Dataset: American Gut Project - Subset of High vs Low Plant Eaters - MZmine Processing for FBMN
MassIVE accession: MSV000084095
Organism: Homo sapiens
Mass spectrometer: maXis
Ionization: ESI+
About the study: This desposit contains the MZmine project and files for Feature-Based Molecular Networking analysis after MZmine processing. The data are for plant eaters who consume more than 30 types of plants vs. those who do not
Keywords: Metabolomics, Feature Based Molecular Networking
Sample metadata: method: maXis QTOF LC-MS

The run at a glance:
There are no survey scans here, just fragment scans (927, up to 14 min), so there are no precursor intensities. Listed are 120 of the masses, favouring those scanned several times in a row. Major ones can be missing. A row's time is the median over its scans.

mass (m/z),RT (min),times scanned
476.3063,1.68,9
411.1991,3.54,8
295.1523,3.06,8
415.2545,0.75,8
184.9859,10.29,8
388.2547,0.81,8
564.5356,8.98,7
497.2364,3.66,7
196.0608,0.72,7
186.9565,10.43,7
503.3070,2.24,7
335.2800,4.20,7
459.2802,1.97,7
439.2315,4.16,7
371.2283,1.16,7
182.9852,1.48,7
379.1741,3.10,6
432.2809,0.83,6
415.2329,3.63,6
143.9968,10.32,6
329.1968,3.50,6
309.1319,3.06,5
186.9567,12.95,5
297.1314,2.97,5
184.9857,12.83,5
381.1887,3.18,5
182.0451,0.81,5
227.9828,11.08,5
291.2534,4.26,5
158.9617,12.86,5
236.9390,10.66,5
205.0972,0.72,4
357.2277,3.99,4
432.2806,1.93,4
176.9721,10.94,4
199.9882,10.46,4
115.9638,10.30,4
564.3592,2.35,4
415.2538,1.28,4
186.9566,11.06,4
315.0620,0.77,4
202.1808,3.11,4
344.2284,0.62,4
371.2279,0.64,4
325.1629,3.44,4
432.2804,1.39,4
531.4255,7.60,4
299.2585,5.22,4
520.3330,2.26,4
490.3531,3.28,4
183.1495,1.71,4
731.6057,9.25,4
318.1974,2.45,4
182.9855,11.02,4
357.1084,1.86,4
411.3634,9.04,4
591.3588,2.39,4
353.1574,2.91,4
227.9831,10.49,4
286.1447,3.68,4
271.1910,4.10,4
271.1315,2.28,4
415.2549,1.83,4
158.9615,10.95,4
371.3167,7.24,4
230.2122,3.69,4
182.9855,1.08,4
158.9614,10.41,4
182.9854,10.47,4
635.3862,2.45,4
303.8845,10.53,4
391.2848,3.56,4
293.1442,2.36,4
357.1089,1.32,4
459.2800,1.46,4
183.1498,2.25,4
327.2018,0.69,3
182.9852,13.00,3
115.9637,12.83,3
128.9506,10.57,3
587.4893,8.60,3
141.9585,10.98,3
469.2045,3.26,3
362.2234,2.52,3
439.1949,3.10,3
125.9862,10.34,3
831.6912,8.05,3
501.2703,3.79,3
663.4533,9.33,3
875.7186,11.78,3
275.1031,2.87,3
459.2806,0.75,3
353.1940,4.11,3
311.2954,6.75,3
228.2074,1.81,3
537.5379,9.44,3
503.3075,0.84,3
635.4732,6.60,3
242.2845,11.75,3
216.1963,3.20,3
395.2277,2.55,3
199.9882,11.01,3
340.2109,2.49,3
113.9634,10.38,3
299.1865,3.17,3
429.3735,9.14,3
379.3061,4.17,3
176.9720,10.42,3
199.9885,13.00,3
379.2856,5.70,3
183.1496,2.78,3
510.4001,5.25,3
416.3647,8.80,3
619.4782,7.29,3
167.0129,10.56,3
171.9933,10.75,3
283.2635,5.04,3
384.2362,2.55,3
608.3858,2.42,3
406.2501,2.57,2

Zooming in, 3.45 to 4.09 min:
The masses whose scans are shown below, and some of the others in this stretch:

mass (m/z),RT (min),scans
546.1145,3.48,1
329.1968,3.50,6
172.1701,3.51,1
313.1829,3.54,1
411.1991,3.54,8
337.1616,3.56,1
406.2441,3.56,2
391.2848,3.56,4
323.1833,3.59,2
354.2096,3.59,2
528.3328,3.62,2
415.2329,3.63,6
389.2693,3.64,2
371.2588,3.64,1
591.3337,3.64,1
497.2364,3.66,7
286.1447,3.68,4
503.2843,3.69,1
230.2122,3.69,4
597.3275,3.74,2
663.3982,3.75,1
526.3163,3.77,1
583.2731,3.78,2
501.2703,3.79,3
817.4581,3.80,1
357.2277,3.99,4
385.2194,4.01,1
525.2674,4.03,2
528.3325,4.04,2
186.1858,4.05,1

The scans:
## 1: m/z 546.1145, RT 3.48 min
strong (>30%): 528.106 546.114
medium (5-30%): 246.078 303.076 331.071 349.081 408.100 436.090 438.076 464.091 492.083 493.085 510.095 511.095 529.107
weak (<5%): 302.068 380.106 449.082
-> Precursor loses 3 H2O to 492.083. Ion C27H20N3O10+, likely [M+H]+ of C27H19N3O10; structure open.

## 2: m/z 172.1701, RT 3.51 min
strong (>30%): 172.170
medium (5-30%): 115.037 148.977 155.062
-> Tentative composition C10H22NO+.

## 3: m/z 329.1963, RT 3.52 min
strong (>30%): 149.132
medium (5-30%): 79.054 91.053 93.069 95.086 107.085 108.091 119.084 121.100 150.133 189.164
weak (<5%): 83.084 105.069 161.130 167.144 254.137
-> Precursor loses C6H12O6 to 149.132. Ion C17H29O6+, likely [M+H]+ of C17H28O6; structure open.

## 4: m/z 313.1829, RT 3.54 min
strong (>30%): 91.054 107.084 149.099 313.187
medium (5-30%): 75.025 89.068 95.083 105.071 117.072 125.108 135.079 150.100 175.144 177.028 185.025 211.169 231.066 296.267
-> Fragments with one fitting formula: 91.054 C7H7+. No formula scored well. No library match.

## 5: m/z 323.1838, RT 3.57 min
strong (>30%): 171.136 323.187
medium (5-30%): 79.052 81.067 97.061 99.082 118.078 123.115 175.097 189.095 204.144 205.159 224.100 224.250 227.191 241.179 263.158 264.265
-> No formula scored well. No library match.

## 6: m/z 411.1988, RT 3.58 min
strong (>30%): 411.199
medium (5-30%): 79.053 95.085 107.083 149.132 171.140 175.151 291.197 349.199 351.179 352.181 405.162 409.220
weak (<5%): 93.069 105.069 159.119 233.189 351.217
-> Tentative composition C19H32NaO8+.

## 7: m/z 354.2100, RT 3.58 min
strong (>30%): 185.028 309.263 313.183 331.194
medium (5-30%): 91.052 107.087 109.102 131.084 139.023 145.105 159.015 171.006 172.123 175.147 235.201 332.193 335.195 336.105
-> Fragments with one fitting formula: 109.102 C8H13+. No formula scored well. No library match.

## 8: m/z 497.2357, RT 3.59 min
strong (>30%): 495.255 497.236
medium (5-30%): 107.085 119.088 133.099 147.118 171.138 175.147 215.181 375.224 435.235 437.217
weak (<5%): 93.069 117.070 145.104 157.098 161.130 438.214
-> Tentative composition C23H38NaO10+.

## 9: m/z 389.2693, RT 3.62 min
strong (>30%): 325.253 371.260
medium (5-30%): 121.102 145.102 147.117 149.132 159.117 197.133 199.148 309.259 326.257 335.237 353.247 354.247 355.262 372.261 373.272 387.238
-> Precursor loses 2 H2O to 353.247, CH2O2 + H2O to 325.253. Ion formula C24H37O4+; adduct and structure open.

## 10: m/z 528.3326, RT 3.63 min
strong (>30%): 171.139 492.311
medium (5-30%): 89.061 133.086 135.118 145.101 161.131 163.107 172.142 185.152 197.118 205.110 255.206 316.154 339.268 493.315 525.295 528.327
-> Precursor loses 2 H2O to 492.311. Tentative composition C31H46NO6+.

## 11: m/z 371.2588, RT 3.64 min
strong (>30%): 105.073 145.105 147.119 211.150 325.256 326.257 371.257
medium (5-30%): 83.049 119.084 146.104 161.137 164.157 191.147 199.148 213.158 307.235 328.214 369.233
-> Tentative composition C24H35O3+. Much of the strong signal is not assigned to this ion.

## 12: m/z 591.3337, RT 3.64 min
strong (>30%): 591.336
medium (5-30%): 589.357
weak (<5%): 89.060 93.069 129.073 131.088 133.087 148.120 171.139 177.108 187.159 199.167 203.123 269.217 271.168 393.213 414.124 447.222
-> Fragments with one fitting formula: 93.069 C7H9+, 89.060 C4H9O2+. No formula scored well. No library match.

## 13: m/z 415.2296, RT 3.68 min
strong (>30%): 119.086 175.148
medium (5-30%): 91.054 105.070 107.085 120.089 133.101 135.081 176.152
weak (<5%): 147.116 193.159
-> Fragments with one fitting formula: 133.101 C10H13+, 119.086 C9H11+, 107.085 C8H11+, 105.070 C8H9+, 91.054 C7H7+. No formula scored well. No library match.

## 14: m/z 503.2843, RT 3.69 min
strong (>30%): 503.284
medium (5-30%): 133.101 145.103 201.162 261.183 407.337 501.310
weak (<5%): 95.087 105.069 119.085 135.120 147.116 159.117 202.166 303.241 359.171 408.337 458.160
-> Fragments with one fitting formula: 159.117 C12H15+, 147.116 C11H15+, 133.101 C10H13+, 119.085 C9H11+. No formula scored well. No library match.

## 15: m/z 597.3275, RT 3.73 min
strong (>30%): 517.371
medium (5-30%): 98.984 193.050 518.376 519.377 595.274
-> Precursor loses SO3 to 517.371. [M+Na]+ of C26H54O11S; a weak lead is CCCCCCCCCCCCOCCOCCOCCOCCOCCOCCOCCOS(=O)(=O)O or something close to it. Another ion of the same compound would help confirm this.

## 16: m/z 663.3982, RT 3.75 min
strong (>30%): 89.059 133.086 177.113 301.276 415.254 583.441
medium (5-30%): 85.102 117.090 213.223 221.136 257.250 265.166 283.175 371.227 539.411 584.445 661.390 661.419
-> Precursor loses SO3 to 583.441. Ion C30H63O13S+, likely [M+H]+ of C30H62O13S; structure open.
Candidates for C30H62O13S [M+H]+, with the chance of each: CCCCCCCCCCCCOCCOCCOCCOCCOCCOCCOCCOCCOCCOS(=O)(=O)O: 0.44 | other: 0.56

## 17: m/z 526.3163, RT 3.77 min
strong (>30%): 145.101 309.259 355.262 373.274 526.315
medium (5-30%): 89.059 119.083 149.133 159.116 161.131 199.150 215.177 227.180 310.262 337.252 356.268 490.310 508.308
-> Fragments with one fitting formula: 159.116 C12H15+, 149.133 C11H17+, 145.101 C11H13+, 89.059 C4H9O2+. Ranked ion formulas (unconfirmed): C26H49NNaO6S+, score 0.19. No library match.

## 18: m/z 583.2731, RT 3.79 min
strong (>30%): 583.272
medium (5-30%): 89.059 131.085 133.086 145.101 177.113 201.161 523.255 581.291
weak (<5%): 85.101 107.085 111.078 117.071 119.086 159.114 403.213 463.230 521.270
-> Tentative composition C27H44NaO12+. A better scan would help confirm this.

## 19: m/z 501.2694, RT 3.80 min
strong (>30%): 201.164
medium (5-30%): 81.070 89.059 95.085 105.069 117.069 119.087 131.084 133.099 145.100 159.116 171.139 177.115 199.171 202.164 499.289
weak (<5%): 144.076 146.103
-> Tentative composition C25H41O10+. A better scan would help confirm this.

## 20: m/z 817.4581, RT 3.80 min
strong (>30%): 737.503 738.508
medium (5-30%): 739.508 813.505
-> Ion C36H74NaO16S+, likely [M+Na]+ of C36H74O16S; structure open. Another ion of the same compound would help confirm this.

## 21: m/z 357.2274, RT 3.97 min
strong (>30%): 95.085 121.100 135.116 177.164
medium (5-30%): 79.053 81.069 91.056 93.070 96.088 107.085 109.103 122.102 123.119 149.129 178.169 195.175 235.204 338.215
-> Precursor loses C6H12O6 to 177.164. Ion formula C19H33O6+; adduct and structure open. A better scan would help confirm this.

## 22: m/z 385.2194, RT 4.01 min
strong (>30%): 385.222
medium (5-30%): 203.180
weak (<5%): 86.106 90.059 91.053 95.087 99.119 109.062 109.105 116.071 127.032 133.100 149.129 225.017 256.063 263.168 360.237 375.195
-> Fragments with one fitting formula: 116.071 C5H10NO2+, 91.053 C7H7+. No formula scored well. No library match.

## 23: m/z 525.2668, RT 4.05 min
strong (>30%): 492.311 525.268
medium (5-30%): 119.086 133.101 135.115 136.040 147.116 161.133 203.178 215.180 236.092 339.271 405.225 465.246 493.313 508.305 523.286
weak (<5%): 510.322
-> Precursor loses C2H4O2 to 465.246. Fragments with one fitting formula: 161.133 C12H17+, 147.116 C11H15+, 133.101 C10H13+, 119.086 C9H11+. No formula scored well. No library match.

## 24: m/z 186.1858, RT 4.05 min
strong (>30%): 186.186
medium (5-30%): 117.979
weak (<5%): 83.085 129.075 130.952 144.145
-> Tentative composition C11H24NO+.

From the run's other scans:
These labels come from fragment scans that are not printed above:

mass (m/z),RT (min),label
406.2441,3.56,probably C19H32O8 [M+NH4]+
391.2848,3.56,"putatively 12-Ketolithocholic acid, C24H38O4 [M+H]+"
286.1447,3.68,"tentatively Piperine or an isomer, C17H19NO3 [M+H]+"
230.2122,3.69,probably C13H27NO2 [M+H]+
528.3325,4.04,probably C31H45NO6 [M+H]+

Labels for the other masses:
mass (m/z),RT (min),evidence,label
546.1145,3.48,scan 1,probably C27H19N3O10 [M+H]+
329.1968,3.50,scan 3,probably C17H28O6 [M+H]+
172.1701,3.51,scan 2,tentatively C10H22NO+
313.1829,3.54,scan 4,unassigned
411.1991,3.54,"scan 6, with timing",probably [M+Na]+ of the molecule that gives 406.2441 (C19H32O8)
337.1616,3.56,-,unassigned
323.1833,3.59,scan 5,unassigned
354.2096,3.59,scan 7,unassigned
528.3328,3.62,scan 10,tentatively C31H46NO6+
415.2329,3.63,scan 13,unassigned
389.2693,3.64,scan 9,probably C24H37O4+
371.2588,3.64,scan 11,tentatively C24H35O3+ (the spectrum may be mixed)
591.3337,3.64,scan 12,unassigned
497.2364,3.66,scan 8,tentatively C23H38NaO10+
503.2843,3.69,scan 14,unassigned
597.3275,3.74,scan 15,"tentatively CCCCCCCCCCCCOCCOCCOCCOCCOCCOCCOCCOS(=O)(=O)O or an isomer, C26H54O11S [M+Na]+, usually a lab contaminant"
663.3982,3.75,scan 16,probably C30H62O13S [M+H]+
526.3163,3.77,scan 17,unassigned
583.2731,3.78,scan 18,tentatively C27H44NaO12+
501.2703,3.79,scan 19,tentatively C25H41O10+
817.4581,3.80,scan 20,probably C36H74O16S [M+Na]+
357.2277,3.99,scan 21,probably C19H33O6+
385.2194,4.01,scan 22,unassigned
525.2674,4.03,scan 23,unassigned
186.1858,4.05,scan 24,tentatively C11H24NO+

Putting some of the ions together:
- At 3.56 min, 2 masses probably come from one molecule, C19H32O8: 406.2441 [M+NH4]+ and 411.1991 [M+Na]+.